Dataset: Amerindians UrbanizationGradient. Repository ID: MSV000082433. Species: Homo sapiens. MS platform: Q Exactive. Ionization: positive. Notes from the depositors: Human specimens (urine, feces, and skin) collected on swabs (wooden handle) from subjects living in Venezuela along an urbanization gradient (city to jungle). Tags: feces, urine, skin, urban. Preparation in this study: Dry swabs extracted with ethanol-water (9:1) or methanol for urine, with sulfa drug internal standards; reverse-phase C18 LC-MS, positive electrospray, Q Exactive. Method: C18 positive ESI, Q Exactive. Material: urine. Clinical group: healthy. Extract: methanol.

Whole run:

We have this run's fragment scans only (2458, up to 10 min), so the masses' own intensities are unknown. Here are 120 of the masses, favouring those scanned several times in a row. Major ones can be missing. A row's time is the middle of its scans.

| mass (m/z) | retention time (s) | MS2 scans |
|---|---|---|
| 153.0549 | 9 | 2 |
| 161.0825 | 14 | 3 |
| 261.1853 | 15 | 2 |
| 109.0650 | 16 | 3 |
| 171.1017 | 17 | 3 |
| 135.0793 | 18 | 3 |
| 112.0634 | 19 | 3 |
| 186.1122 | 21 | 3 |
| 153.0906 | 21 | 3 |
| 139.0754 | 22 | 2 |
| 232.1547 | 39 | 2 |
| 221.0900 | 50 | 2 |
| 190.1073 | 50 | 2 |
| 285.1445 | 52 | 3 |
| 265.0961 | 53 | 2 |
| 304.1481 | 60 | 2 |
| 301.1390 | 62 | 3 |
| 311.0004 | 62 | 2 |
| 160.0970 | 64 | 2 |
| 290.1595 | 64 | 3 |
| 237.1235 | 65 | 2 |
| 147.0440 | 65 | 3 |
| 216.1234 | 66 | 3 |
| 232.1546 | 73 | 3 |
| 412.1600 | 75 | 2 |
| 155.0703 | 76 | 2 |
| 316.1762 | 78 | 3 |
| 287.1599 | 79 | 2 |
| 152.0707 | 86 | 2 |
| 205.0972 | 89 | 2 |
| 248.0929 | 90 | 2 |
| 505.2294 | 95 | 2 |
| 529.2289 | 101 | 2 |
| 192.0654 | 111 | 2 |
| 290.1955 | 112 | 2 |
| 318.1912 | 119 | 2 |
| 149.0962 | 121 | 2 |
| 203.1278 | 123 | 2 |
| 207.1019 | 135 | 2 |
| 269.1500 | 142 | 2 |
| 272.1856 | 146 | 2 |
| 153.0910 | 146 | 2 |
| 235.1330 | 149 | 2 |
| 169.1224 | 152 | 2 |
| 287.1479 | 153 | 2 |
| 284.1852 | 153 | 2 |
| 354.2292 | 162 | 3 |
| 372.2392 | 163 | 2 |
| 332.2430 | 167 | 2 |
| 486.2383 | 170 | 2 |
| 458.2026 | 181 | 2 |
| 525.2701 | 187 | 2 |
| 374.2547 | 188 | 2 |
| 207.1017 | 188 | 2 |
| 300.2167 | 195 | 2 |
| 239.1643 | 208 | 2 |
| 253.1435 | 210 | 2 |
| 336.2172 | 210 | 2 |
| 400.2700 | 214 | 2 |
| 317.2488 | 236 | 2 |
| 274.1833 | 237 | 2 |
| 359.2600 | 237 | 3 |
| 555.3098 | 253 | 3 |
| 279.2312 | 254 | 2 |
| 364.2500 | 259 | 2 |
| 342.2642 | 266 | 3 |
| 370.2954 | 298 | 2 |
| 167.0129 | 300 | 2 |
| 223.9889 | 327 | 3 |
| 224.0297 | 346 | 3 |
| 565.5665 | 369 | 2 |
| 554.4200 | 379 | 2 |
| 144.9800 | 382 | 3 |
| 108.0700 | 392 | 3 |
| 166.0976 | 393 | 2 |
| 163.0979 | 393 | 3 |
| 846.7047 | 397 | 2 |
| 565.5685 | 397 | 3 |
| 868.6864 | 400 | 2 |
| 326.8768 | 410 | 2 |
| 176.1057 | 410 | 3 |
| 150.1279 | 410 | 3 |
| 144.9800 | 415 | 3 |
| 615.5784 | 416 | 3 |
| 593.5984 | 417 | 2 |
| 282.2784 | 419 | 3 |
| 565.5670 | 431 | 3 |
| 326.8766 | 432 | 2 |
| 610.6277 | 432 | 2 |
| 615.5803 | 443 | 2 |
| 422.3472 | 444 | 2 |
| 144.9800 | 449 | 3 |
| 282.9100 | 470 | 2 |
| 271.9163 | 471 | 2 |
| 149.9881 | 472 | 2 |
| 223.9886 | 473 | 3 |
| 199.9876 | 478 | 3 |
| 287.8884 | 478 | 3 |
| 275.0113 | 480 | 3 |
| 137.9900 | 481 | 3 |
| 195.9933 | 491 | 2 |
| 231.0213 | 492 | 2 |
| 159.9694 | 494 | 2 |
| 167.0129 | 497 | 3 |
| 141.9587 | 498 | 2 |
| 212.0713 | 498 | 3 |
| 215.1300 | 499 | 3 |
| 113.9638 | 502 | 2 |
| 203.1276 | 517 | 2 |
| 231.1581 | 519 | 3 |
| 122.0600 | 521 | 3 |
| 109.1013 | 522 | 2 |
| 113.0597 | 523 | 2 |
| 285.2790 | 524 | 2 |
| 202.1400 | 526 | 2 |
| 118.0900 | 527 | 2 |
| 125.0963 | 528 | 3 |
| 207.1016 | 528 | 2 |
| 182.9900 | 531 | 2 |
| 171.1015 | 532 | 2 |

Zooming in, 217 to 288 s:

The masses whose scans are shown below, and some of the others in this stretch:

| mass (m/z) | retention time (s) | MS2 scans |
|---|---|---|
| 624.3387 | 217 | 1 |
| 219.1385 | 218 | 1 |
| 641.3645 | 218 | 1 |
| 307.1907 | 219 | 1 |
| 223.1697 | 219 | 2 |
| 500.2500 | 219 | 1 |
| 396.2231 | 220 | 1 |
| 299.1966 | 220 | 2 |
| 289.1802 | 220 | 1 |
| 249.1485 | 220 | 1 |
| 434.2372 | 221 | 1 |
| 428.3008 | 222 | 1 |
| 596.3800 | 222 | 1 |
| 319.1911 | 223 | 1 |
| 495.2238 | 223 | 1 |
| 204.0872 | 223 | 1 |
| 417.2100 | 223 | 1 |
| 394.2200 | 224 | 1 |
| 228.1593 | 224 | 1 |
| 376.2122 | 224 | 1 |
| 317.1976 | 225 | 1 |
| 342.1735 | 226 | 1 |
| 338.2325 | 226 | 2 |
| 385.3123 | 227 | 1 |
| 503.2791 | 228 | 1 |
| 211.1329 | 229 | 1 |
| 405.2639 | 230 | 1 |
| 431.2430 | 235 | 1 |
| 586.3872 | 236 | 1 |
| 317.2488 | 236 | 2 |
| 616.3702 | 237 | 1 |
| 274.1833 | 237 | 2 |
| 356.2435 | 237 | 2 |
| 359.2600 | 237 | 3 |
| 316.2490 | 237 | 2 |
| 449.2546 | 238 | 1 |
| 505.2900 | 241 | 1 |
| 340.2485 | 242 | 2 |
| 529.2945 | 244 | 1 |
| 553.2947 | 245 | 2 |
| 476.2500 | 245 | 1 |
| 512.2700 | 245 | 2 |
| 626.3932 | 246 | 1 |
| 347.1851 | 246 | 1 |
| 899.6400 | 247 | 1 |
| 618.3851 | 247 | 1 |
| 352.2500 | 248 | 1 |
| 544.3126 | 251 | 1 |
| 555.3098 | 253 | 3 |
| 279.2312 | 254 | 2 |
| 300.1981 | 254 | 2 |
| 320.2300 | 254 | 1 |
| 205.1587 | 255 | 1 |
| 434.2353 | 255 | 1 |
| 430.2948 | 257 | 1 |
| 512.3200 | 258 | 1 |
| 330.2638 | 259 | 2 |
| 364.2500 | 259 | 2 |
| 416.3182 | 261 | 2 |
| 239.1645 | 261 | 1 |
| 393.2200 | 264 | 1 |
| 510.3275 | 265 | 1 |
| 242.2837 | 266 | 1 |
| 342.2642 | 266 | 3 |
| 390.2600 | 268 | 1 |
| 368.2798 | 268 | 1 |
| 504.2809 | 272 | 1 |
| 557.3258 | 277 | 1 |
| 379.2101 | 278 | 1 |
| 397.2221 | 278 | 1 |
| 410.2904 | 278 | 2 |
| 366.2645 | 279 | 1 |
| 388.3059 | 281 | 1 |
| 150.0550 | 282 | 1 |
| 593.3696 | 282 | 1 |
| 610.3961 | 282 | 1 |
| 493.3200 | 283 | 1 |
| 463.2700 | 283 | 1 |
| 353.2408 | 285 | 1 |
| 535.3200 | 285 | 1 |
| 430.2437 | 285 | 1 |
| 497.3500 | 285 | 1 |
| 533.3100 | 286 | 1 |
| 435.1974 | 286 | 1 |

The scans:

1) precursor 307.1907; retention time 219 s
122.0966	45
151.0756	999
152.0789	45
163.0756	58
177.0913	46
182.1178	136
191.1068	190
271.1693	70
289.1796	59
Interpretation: [M+H]+ of C18H26O4; best candidate, uncertain: 5'-Carboxy-gamma-chromanol, Cc1c(O)cc2c(c1C)OC(C)(CCCC(C)C(=O)O)CC2.
Fragment ions:
151.0756 = C9H11O2+ (loss of C9H16O2)
163.0756 = C10H11O2+ (loss of C8H16O2)
177.0913 = C11H13O2+ (loss of C7H14O2)
191.1068 = C12H15O2+ (loss of C6H12O2)
271.1693 = C18H23O2+ (loss of 2 H2O)
289.1796 = C18H25O3+ (loss of H2O)
Structure candidates for C18H26O4 [M+H]+, most likely first:
5'-Carboxy-gamma-chromanol, Cc1c(O)cc2c(c1C)OC(C)(CCCC(C)C(=O)O)CC2: 53%
none of these: 47%

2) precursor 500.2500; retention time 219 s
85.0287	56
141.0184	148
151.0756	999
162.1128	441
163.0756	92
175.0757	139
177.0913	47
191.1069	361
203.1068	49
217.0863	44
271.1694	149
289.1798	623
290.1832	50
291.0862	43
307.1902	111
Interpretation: Composition C24H38NO10+; not identified further.
Fragment ions:
85.0287 = C4H5O2+
141.0184 = C6H5O4+
151.0756 = C9H11O2+
162.1128 = C7H16NO3+
163.0756 = C10H11O2+
175.0757 = C11H11O2+
177.0913 = C11H13O2+
191.1069 = C12H15O2+
203.1068 = C13H15O2+
217.0863 = C13H13O3+
271.1694 = C18H23O2+
289.1798 = C18H25O3+
307.1902 = C18H27O4+ (loss of C6H11NO6)

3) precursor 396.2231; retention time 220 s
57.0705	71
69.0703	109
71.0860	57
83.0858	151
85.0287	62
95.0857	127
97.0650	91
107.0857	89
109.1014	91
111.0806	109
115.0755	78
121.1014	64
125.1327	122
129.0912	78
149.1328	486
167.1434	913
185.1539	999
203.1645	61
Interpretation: Likely formula C17H30O9 ([M+NH4]+, ion C17H34NO9+).
Fragment ions:
57.0705 = C4H9+
69.0703 = C5H9+
71.0860 = C5H11+
83.0858 = C6H11+
85.0287 = C4H5O2+
95.0857 = C7H11+
97.0650 = C6H9O+
107.0857 = C8H11+
109.1014 = C8H13+
111.0806 = C7H11O+
115.0755 = C6H11O2+
121.1014 = C9H13+
125.1327 = C9H17+
129.0912 = C7H13O2+
149.1328 = C11H17+
167.1434 = C11H19O+
185.1539 = C11H21O2+
203.1645 = C11H23O3+ (loss of C6H11NO6)

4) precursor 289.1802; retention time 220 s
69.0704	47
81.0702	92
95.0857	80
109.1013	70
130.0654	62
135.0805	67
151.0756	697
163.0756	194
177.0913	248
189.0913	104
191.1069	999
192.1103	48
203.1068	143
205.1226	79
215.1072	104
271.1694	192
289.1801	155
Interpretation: Appears at about the same time as scan 1, and the two masses fit one molecule, C18H26O4, as [M+H]+ there and [M+H-H2O]+ here. The ion is then C18H25O3+.
Fragment ions:
69.0704 = C5H9+
81.0702 = C6H9+
95.0857 = C7H11+ (loss of C11H14O3)
109.1013 = C8H13+ (loss of C10H12O3)
135.0805 = C9H11O+ (loss of C9H14O2)
151.0756 = C9H11O2+ (loss of C9H14O)
163.0756 = C10H11O2+ (loss of C8H14O)
177.0913 = C11H13O2+ (loss of C7H12O)
189.0913 = C12H13O2+ (loss of C6H12O)
191.1069 = C12H15O2+ (loss of C6H10O)
203.1068 = C13H15O2+ (loss of C5H10O)
205.1226 = C13H17O2+ (loss of C5H8O)
215.1072 = C14H15O2+ (loss of C4H10O)
271.1694 = C18H23O2+ (loss of H2O)
289.1801 = C18H25O3+ (precursor)

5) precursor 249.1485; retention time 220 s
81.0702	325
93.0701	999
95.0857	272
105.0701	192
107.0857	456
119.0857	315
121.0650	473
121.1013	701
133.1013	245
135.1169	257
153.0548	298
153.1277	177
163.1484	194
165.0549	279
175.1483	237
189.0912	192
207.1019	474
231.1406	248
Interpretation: Composition C15H21O3+; not identified further.
Fragment ions:
81.0702 = C6H9+ (loss of C9H12O3)
93.0701 = C7H9+ (loss of C8H12O3)
95.0857 = C7H11+ (loss of C8H10O3)
105.0701 = C8H9+ (loss of C7H12O3)
107.0857 = C8H11+ (loss of C7H10O3)
119.0857 = C9H11+ (loss of C6H10O3)
121.0650 = C8H9O+ (loss of C7H12O2)
121.1013 = C9H13+ (loss of C6H8O3)
133.1013 = C10H13+ (loss of C5H8O3)
135.1169 = C10H15+ (loss of C5H6O3)
153.0548 = C8H9O3+ (loss of C7H12)
153.1277 = C10H17O+ (loss of C5H4O2)
163.1484 = C12H19+ (loss of C3H2O3)
165.0549 = C9H9O3+ (loss of C6H12)
175.1483 = C13H19+ (loss of C2H2O3)
189.0912 = C12H13O2+ (loss of C3H8O)
207.1019 = C12H15O3+ (loss of C3H6)

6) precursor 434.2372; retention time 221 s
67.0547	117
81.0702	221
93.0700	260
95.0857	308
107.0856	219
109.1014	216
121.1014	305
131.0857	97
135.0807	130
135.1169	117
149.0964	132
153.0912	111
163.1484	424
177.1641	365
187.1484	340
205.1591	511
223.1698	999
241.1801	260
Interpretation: Likely formula C20H32O9 ([M+NH4]+, ion C20H36NO9+).
Fragment ions:
67.0547 = C5H7+
81.0702 = C6H9+
93.0700 = C7H9+
95.0857 = C7H11+
107.0856 = C8H11+
109.1014 = C8H13+
121.1014 = C9H13+
131.0857 = C10H11+
135.0807 = C9H11O+
135.1169 = C10H15+
149.0964 = C10H13O+
153.0912 = C9H13O2+
163.1484 = C12H19+
177.1641 = C13H21+
187.1484 = C14H19+
205.1591 = C14H21O+
223.1698 = C14H23O2+
241.1801 = C14H25O3+ (loss of C6H11NO6)

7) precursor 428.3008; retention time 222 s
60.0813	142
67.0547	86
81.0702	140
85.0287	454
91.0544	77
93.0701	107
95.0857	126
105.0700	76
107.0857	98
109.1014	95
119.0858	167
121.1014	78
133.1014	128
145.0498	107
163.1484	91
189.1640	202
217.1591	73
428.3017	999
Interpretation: Lipid: CAR 16:2;O2 (C23H41NO6, [M+H]+).
Fragment ions:
60.0813 = C3H10N+
67.0547 = C5H7+
81.0702 = C6H9+
85.0287 = C4H5O2+
91.0544 = C7H7+
93.0701 = C7H9+
95.0857 = C7H11+
105.0700 = C8H9+
107.0857 = C8H11+
109.1014 = C8H13+
119.0858 = C9H11+
121.1014 = C9H13+
133.1014 = C10H13+
145.0498 = C6H9O4+
163.1484 = C12H19+
189.1640 = C14H21+
217.1591 = C15H21O+
428.3017 = C23H42NO6+ (precursor)

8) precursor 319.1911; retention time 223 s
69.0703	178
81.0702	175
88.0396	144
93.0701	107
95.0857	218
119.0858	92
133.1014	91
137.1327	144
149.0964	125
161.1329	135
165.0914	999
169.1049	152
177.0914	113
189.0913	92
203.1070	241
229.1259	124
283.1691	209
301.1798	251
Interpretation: Composition C19H27O4+; not identified further.
Fragment ions:
69.0703 = C5H9+
81.0702 = C6H9+
93.0701 = C7H9+
95.0857 = C7H11+
119.0858 = C9H11+
133.1014 = C10H13+ (loss of C9H14O4)
137.1327 = C10H17+ (loss of C9H10O4)
149.0964 = C10H13O+ (loss of C9H14O3)
161.1329 = C12H17+ (loss of C7H10O4)
165.0914 = C10H13O2+ (loss of C9H14O2)
177.0914 = C11H13O2+ (loss of C8H14O2)
189.0913 = C12H13O2+ (loss of C7H14O2)
203.1070 = C13H15O2+ (loss of C6H12O2)
283.1691 = C19H23O2+ (loss of 2 H2O)
301.1798 = C19H25O3+ (loss of H2O)

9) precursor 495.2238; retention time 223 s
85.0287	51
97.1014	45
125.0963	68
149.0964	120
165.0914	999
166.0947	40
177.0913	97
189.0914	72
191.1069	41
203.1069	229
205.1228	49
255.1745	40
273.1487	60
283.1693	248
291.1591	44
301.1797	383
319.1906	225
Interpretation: Composition C25H35O10+; not identified further.
Fragment ions:
85.0287 = C4H5O2+
97.1014 = C7H13+
125.0963 = C8H13O+
149.0964 = C10H13O+
165.0914 = C10H13O2+
177.0913 = C11H13O2+
189.0914 = C12H13O2+
191.1069 = C12H15O2+
203.1069 = C13H15O2+
205.1228 = C13H17O2+
255.1745 = C18H23O+
273.1487 = C17H21O3+
283.1693 = C19H23O2+
291.1591 = C17H23O4+
301.1797 = C19H25O3+ (loss of C6H10O7)
319.1906 = C19H27O4+ (loss of C6H8O6)

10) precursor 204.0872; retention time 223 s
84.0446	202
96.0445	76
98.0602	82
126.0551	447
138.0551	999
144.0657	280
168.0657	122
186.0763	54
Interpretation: Composition C8H14NO5+; not identified further. Class: Organooxygen compounds.
Fragment ions:
84.0446 = C4H6NO+ (loss of C4H8O4)
96.0445 = C5H6NO+ (loss of C3H8O4)
98.0602 = C5H8NO+ (loss of C3H6O4)
126.0551 = C6H8NO2+ (loss of C2H6O3)
138.0551 = C7H8NO2+
144.0657 = C6H10NO3+ (loss of C2H4O2)
168.0657 = C8H10NO3+ (loss of 2 H2O)
186.0763 = C8H12NO4+ (loss of H2O)

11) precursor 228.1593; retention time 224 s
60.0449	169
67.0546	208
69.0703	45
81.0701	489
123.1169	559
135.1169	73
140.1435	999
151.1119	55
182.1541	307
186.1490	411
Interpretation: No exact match. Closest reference: 1-acetamido-4-methylcyclohexane-1-carboxylic acid, CC(=O)NC1(C(=O)O)CCC(C)CC1 ([M+H]+ 200.1281), shifted by +28.0313 (+C2H4). Formula C12H21NO3, [M+H]+. The scaffold is a hypothesis.
Fragment ions:
60.0449 = C2H6NO+ (loss of C10H16O2)
67.0546 = C5H7+ (loss of C7H15NO3)
69.0703 = C5H9+ (loss of C7H13NO3)
81.0701 = C6H9+ (loss of C6H13NO3)
123.1169 = C9H15+ (loss of C3H7NO3)
140.1435 = C9H18N+ (loss of C3H4O3)
182.1541 = C11H20NO+ (loss of CH2O2)
186.1490 = C10H20NO2+ (loss of C2H2O)

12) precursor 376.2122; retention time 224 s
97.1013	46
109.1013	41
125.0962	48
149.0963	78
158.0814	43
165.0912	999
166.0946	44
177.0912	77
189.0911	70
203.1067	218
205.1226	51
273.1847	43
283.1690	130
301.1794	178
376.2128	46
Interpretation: Composition C21H30NO5+; not identified further.
Fragment ions:
97.1013 = C7H13+
109.1013 = C8H13+
125.0962 = C8H13O+
149.0963 = C10H13O+
158.0814 = C7H12NO3+
165.0912 = C10H13O2+
177.0912 = C11H13O2+ (loss of C10H17NO3)
189.0911 = C12H13O2+ (loss of C9H17NO3)
203.1067 = C13H15O2+ (loss of C8H15NO3)
205.1226 = C13H17O2+ (loss of C8H13NO3)
273.1847 = C18H25O2+ (loss of C3H5NO3)
283.1690 = C19H23O2+ (loss of C2H7NO3)
301.1794 = C19H25O3+ (loss of C2H5NO2)
376.2128 = C21H30NO5+ (precursor)

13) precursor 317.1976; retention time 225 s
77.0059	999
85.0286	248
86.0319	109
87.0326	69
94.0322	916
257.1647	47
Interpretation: Best ion formula, uncertain: C16H29O6+. This scan alone may not settle the call. Much of the strong signal is not assigned to this ion.

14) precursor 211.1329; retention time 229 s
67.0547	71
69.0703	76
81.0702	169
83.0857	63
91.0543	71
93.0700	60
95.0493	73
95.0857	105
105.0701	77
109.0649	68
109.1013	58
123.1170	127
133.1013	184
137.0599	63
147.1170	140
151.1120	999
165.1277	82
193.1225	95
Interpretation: Formula C12H18O3, ion [M+H]+. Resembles Jasmonic acid (CCC=CCC1C(=O)CCC1CC(=O)O) but not peak for peak; possibly an isomer.
Fragment ions:
67.0547 = C5H7+ (loss of C7H12O3)
69.0703 = C5H9+ (loss of C7H10O3)
81.0702 = C6H9+ (loss of C6H10O3)
83.0857 = C6H11+ (loss of C6H8O3)
91.0543 = C7H7+ (loss of C5H12O3)
93.0700 = C7H9+ (loss of C5H10O3)
95.0493 = C6H7O+ (loss of C6H12O2)
95.0857 = C7H11+ (loss of C5H8O3)
105.0701 = C8H9+ (loss of C4H10O3)
109.0649 = C7H9O+ (loss of C5H10O2)
109.1013 = C8H13+ (loss of C4H6O3)
123.1170 = C9H15+ (loss of C3H4O3)
133.1013 = C10H13+ (loss of C2H6O3)
137.0599 = C8H9O2+ (loss of C4H10O)
147.1170 = C11H15+ (loss of CH2O2 + H2O)
151.1120 = C10H15O+ (loss of C2H4O2)
165.1277 = C11H17O+ (loss of CH2O2)
193.1225 = C12H17O2+ (loss of H2O)

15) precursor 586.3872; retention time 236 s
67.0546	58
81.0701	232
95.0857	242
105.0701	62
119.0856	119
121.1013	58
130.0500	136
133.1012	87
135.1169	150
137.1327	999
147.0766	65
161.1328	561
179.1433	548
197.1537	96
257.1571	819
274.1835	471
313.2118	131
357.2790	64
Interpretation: Low-mass fragments fit 161.1328 C12H17+, 147.0766 C5H11N2O3+, 137.1327 C10H17+, 135.1169 C10H15+, 133.1012 C10H13+, 130.0500 C5H8NO3+, 121.1013 C9H13+, 119.0856 C9H11+, 105.0701 C8H9+, 95.0857 C7H11+, 81.0701 C6H9+, 67.0546 C5H7+.

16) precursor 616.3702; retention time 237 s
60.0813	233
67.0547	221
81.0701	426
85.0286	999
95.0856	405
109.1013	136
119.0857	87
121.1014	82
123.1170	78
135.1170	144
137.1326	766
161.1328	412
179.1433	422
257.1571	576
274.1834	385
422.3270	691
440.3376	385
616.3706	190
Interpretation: Likely formula C31H53NO11 ([M+H]+, ion C31H54NO11+). Class: Fatty Acyls.
Fragment ions:
60.0813 = C3H10N+
67.0547 = C5H7+
81.0701 = C6H9+
85.0286 = C4H5O2+
95.0856 = C7H11+
109.1013 = C8H13+
119.0857 = C9H11+
121.1014 = C9H13+
123.1170 = C9H15+
135.1170 = C10H15+
137.1326 = C10H17+
161.1328 = C12H17+
179.1433 = C12H19O+
422.3270 = C25H44NO4+ (loss of C6H10O7)
440.3376 = C25H46NO5+ (loss of C6H8O6)
616.3706 = C31H54NO11+ (precursor)

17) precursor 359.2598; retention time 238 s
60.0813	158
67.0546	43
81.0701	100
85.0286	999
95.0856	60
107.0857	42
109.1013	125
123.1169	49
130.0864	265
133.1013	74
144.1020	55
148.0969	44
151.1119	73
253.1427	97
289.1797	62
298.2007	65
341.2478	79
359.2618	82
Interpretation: Best ion formula, uncertain: C23H35O3+. This scan alone may not settle the call.
Fragment ions:
67.0546 = C5H7+
81.0701 = C6H9+
85.0286 = C4H5O2+
95.0856 = C7H11+
107.0857 = C8H11+
109.1013 = C8H13+
123.1169 = C9H15+
133.1013 = C10H13+
151.1119 = C10H15O+
289.1797 = C18H25O3+ (loss of C5H10)
341.2478 = C23H33O2+ (loss of H2O)
359.2618 = C23H35O3+ (precursor)
Structure candidates for C23H38O5 [M+H-2H2O]+, most likely first:
Norcholic acid, CC(CC(=O)O)C1CCC2C3C(O)CC4CC(O)CCC4(C)C3CC(O)C12C: 35%
Noravicholic acid, CC(CC(=O)O)C1C(O)CC2C3C(O)CC4CC(O)CCC4(C)C3CCC21C: 9%
none of these: 56%

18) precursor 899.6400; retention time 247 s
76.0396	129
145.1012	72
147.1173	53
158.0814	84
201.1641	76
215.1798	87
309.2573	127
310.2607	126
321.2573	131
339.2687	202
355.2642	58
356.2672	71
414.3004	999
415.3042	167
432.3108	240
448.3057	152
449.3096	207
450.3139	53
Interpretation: Composition C52H87N2O10+; not identified further. This scan alone may not settle the call.
Fragment ions:
76.0396 = C2H6NO2+
145.1012 = C11H13+
147.1173 = C11H15+
158.0814 = C7H12NO3+
201.1641 = C15H21+
215.1798 = C16H23+
309.2573 = C23H33+
321.2573 = C24H33+
339.2687 = C24H35O+
355.2642 = C24H35O2+
414.3004 = C26H40NO3+
432.3108 = C26H42NO4+
448.3057 = C26H42NO5+
449.3096 = C23H45O8+

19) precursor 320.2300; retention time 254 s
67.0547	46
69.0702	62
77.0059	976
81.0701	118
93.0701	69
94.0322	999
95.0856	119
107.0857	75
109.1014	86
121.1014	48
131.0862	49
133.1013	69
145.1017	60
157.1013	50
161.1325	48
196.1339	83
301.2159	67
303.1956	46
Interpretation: Best ion formula, uncertain: C20H31O3+. The selected precursor is its M+1 isotope peak.

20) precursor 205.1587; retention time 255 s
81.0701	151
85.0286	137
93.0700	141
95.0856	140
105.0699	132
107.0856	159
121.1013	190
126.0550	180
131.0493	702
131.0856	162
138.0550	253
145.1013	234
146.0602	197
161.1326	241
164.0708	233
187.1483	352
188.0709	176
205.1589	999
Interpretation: Composition C14H21O+; not identified further.
Fragment ions:
81.0701 = C6H9+ (loss of C8H12O)
93.0700 = C7H9+ (loss of C7H12O)
95.0856 = C7H11+ (loss of C7H10O)
105.0699 = C8H9+ (loss of C6H12O)
107.0856 = C8H11+ (loss of C6H10O)
121.1013 = C9H13+ (loss of C5H8O)
131.0856 = C10H11+ (loss of C4H10O)
145.1013 = C11H13+ (loss of C3H8O)
161.1326 = C12H17+ (loss of C2H4O)
187.1483 = C14H19+ (loss of H2O)
205.1589 = C14H21O+ (precursor)

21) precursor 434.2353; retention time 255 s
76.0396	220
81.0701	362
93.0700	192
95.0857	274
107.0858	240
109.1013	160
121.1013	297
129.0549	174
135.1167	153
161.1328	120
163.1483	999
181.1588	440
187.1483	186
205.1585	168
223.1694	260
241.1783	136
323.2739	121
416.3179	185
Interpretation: Best ion formula, uncertain: C20H36NO9+.
Fragment ions:
81.0701 = C6H9+
93.0700 = C7H9+
95.0857 = C7H11+
107.0858 = C8H11+
109.1013 = C8H13+
121.1013 = C9H13+
129.0549 = C6H9O3+
135.1167 = C10H15+
161.1328 = C12H17+
163.1483 = C12H19+
181.1588 = C12H21O+
187.1483 = C14H19+
205.1585 = C14H21O+
223.1694 = C14H23O2+

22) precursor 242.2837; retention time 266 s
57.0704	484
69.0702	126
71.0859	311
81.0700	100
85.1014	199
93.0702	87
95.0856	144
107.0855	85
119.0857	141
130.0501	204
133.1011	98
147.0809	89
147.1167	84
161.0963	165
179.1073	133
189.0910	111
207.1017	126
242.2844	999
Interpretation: Best ion formula, uncertain: C16H36N+.

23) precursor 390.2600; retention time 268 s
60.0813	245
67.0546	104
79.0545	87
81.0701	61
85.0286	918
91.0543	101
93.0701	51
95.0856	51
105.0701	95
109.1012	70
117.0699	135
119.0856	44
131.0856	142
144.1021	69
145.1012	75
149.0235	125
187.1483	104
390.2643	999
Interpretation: Best ion formula, uncertain: C21H37NNaO4+. This ion alone may not settle the call.
Fragment ions:
60.0813 = C3H10N+
67.0546 = C5H7+
79.0545 = C6H7+
81.0701 = C6H9+
85.0286 = C4H5O2+
91.0543 = C7H7+
93.0701 = C7H9+
95.0856 = C7H11+
105.0701 = C8H9+
109.1012 = C8H13+
117.0699 = C9H9+
119.0856 = C9H11+
131.0856 = C10H11+
144.1021 = C7H14NO2+
145.1012 = C11H13+
149.0235 = C8H5O3+
187.1483 = C14H19+
390.2643 = C21H37NNaO4+ (precursor)

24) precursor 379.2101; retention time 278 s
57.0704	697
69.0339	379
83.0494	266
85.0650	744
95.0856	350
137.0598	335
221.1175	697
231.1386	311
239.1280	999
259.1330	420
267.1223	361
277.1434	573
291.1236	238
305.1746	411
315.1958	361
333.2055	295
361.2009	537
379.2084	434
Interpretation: Likely formula C21H30O6 ([M+H]+, ion C21H31O6+).
Fragment ions:
57.0704 = C4H9+
69.0339 = C4H5O+
83.0494 = C5H7O+
85.0650 = C5H9O+
95.0856 = C7H11+
137.0598 = C8H9O2+
221.1175 = C13H17O3+ (loss of C8H14O3)
231.1386 = C15H19O2+ (loss of C6H12O4)
239.1280 = C13H19O4+ (loss of C8H12O2)
259.1330 = C16H19O3+ (loss of C5H12O3)
267.1223 = C14H19O5+ (loss of C7H12O)
277.1434 = C16H21O4+ (loss of C5H10O2)
291.1236 = C16H19O5+ (loss of C5H12O)
305.1746 = C18H25O4+ (loss of C3H6O2)
315.1958 = C20H27O3+ (loss of CH2O2 + H2O)
333.2055 = C20H29O4+ (loss of CH2O2)
361.2009 = C21H29O5+ (loss of H2O)
379.2084 = C21H31O6+ (precursor)
Structure candidates for C21H30O6 [M+H]+, most likely first:
CCC(C)C(=O)C1=C(O)C(O)(CC=C(C)C)C(O)(C(=O)CC=C(C)C)C1=O: 9%
Isohumulinone A, CC(C)=C1CC2(O)C(CC3(O)C(O)=C(C(=O)CC(C)C)C(=O)C32O)C1(C)C: 5%
CC(C)=CCC1C(=O)C(C(=O)CC(C)C)C(=O)C1(O)C(=O)C=CC(C)(C)O: 3%
none of these: 83%

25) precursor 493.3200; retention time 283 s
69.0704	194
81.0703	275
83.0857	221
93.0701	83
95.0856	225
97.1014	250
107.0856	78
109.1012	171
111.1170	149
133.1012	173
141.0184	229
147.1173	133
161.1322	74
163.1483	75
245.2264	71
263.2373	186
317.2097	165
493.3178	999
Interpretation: Low-mass fragments fit 163.1483 C12H19+, 161.1322 C12H17+, 147.1173 C11H15+, 133.1012 C10H13+, 111.1170 C8H15+, 109.1012 C8H13+, 107.0856 C8H11+, 97.1014 C7H13+, 95.0856 C7H11+, 93.0701 C7H9+, 83.0857 C6H11+, 81.0703 C6H9+, 69.0704 C5H9+. Candidate ion formulas, none certain: C25H49O7S+ 0.25.

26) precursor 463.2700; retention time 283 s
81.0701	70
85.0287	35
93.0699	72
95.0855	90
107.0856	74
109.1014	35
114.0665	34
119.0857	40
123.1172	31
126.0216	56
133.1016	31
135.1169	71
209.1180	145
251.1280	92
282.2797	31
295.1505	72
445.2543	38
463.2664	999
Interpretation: Low-mass fragments fit 135.1169 C10H15+, 133.1016 C10H13+, 123.1172 C9H15+, 119.0857 C9H11+, 109.1014 C8H13+, 107.0856 C8H11+, 95.0855 C7H11+, 93.0699 C7H9+, 85.0287 C4H5O2+, 81.0701 C6H9+. Candidate ion formulas, none certain: C27H35N4O3+ 0.13. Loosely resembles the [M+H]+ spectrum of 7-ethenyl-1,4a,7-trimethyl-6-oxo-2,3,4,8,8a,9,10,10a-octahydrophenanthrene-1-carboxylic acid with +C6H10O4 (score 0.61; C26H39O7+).

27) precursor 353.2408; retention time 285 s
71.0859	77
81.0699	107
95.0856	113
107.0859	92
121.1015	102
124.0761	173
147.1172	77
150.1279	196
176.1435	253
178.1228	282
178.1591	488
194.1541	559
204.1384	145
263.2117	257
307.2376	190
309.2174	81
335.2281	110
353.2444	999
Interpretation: Best ion formula, uncertain: C19H33N2O4+.
Fragment ions:
71.0859 = C5H11+
81.0699 = C6H9+
95.0856 = C7H11+
107.0859 = C8H11+
121.1015 = C9H13+
124.0761 = C7H10NO+
147.1172 = C11H15+
150.1279 = C10H16N+
176.1435 = C12H18N+ (loss of C7H15NO4)
178.1228 = C11H16NO+ (loss of C8H17NO3)
178.1591 = C12H20N+ (loss of C7H13NO4)
194.1541 = C12H20NO+ (loss of C7H13NO3)
204.1384 = C13H18NO+ (loss of C6H15NO3)
263.2117 = C16H27N2O+ (loss of C3H6O3)
307.2376 = C18H31N2O2+ (loss of CH2O2)
309.2174 = C17H29N2O3+ (loss of C2H4O)
353.2444 = C19H33N2O4+ (precursor)

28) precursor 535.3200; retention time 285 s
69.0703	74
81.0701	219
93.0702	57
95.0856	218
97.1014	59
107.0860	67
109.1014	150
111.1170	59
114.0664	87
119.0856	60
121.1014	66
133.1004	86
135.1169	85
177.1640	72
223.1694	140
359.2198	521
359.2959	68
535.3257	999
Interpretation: Low-mass fragments fit 135.1169 C10H15+, 133.1004 C10H13+, 121.1014 C9H13+, 119.0856 C9H11+, 111.1170 C8H15+, 109.1014 C8H13+, 107.0860 C8H11+, 97.1014 C7H13+, 95.0856 C7H11+, 93.0702 C7H9+, 81.0701 C6H9+, 69.0703 C5H9+. Candidate ion formulas, none certain: C25H47N2O10+ 0.08.

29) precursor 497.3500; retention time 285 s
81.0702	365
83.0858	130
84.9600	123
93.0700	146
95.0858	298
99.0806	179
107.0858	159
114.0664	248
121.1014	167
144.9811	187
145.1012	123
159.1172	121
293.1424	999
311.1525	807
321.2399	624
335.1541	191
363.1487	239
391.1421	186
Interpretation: Low-mass fragments fit 159.1172 C12H15+, 145.1012 C11H13+, 121.1014 C9H13+, 107.0858 C8H11+, 95.0858 C7H11+, 93.0700 C7H9+, 83.0858 C6H11+, 81.0702 C6H9+.

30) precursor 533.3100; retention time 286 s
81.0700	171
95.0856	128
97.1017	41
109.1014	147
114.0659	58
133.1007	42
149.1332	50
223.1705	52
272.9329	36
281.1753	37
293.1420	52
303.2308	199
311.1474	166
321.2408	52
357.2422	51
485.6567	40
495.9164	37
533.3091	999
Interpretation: Best ion formula, uncertain: C30H45O8+.
Fragment ions:
81.0700 = C6H9+
95.0856 = C7H11+
97.1017 = C7H13+
109.1014 = C8H13+
133.1007 = C10H13+
149.1332 = C11H17+
223.1705 = C14H23O2+
281.1753 = C16H25O4+
303.2308 = C20H31O2+
357.2422 = C23H33O3+ (loss of C7H12O5)
533.3091 = C30H45O8+ (precursor)

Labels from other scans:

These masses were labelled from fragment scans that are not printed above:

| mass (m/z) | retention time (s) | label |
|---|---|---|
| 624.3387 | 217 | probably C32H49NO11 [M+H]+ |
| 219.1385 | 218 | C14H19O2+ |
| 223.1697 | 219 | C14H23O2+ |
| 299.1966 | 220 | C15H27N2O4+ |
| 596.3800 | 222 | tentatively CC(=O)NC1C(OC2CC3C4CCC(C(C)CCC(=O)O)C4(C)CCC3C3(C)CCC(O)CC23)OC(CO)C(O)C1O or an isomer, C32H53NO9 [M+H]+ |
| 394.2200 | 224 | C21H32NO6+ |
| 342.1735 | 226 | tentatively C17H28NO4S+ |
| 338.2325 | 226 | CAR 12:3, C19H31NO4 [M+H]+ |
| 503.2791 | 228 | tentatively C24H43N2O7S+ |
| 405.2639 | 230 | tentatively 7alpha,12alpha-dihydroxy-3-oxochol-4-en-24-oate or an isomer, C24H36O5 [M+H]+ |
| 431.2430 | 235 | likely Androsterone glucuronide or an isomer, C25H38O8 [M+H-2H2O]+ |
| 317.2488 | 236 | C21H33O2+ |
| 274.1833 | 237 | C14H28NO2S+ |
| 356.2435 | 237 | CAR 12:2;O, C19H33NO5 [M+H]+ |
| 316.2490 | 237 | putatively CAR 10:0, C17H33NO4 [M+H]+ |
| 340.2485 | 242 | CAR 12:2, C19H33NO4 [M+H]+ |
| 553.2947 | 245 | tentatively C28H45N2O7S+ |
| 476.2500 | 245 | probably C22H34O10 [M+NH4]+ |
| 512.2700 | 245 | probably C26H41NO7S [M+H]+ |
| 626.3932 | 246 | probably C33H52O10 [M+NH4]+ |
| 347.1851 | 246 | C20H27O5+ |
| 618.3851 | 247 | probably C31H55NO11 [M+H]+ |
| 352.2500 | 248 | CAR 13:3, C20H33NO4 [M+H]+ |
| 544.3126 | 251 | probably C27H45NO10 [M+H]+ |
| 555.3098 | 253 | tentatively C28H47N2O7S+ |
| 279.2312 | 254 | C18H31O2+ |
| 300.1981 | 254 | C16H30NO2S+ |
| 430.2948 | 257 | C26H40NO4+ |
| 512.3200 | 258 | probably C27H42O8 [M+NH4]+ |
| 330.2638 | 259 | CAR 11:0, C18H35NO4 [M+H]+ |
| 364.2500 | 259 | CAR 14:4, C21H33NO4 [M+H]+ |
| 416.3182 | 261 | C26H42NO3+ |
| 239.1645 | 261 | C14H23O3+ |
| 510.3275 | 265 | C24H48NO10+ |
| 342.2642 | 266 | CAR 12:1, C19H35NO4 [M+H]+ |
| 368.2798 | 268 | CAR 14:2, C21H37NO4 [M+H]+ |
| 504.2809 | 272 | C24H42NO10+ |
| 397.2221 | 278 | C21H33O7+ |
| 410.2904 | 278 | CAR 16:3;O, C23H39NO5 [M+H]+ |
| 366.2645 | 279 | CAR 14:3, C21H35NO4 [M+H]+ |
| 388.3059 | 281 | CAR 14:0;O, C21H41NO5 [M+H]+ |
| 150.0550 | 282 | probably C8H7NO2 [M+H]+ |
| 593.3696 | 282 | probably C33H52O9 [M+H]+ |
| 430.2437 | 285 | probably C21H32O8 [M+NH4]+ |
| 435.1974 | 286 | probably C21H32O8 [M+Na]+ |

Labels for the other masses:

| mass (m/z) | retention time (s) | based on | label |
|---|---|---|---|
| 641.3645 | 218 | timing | probably [M+NH4]+ of the molecule that gives 624.3387 (C32H49NO11) |
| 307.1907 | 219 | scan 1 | tentatively 5'-Carboxy-gamma-chromanol, C18H26O4 [M+H]+ |
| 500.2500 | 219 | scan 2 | C24H38NO10+ |
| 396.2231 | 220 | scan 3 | probably C17H30O9 [M+NH4]+ |
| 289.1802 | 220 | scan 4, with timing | probably [M+H-H2O]+ of the molecule that gives 307.1907 (tentatively 5'-Carboxy-gamma-chromanol) |
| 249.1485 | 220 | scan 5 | C15H21O3+ |
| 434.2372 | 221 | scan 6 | probably C20H32O9 [M+NH4]+ |
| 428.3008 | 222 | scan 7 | CAR 16:2;O2, C23H41NO6 [M+H]+ |
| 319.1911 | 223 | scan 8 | C19H27O4+ |
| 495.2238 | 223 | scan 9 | C25H35O10+ |
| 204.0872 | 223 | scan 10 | C8H14NO5+ |
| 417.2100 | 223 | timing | probably [M+H]+ of the molecule that gives 434.2372 (C20H32O9) |
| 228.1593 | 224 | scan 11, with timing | probably [M+NH4]+ of the molecule that gives 211.1329 (tentatively Jasmonic acid or an isomer) |
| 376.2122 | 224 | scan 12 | C21H30NO5+ |
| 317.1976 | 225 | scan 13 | tentatively C16H29O6+ (the spectrum may be mixed) |
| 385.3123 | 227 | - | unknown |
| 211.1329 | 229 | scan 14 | tentatively Jasmonic acid or an isomer, C12H18O3 [M+H]+ |
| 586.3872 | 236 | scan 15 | unknown |
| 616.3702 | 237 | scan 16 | probably C31H53NO11 [M+H]+ |
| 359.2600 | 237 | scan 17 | tentatively C23H35O3+ |
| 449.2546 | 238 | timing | probably [M+H-H2O]+ of the molecule that gives 431.2430 (likely Androsterone glucuronide or an isomer) |
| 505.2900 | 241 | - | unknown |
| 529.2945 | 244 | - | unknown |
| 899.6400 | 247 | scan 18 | probably C52H87N2O10+ |
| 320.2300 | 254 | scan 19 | perhaps an isotope peak of C20H31O3+ |
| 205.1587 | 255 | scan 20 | C14H21O+ |
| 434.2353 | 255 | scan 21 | tentatively C20H36NO9+ |
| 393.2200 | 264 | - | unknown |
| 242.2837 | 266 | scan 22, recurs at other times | tentatively C16H36N+ (perhaps background, or a peak's tail) |
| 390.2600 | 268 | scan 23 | tentatively C21H37NNaO4+ |
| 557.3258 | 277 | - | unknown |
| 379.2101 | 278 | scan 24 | probably C21H30O6 [M+H]+ |
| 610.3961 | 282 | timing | probably [M+NH4]+ of the molecule that gives 593.3696 (C33H52O9) |
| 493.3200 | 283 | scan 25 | unknown |
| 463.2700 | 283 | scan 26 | unknown |
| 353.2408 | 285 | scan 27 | tentatively C19H33N2O4+ |
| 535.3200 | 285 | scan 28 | unknown |
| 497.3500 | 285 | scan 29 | unknown |
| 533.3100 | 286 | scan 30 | tentatively C30H45O8+ |

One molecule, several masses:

- At 217 s, 2 masses probably come from one molecule, C32H49NO11: 624.3387 [M+H]+ and 641.3645 [M+NH4]+.
- At 219 s, 2 masses probably come from one molecule, tentatively 5'-Carboxy-gamma-chromanol (C18H26O4): 307.1907 [M+H]+ and 289.1802 [M+H-H2O]+.
- At 221 s, 2 masses probably come from one molecule, C20H32O9: 434.2372 [M+NH4]+ and 417.2100 [M+H]+.
- At 229 s, 2 masses probably come from one molecule, tentatively Jasmonic acid or an isomer (C12H18O3): 211.1329 [M+H]+ and 228.1593 [M+NH4]+.
- At 235 s, 2 masses probably come from one molecule, likely Androsterone glucuronide or an isomer (C25H38O8): 431.2430 [M+H-2H2O]+ and 449.2546 [M+H-H2O]+.
- At 282 s, 2 masses probably come from one molecule, C33H52O9: 593.3696 [M+H]+ and 610.3961 [M+NH4]+.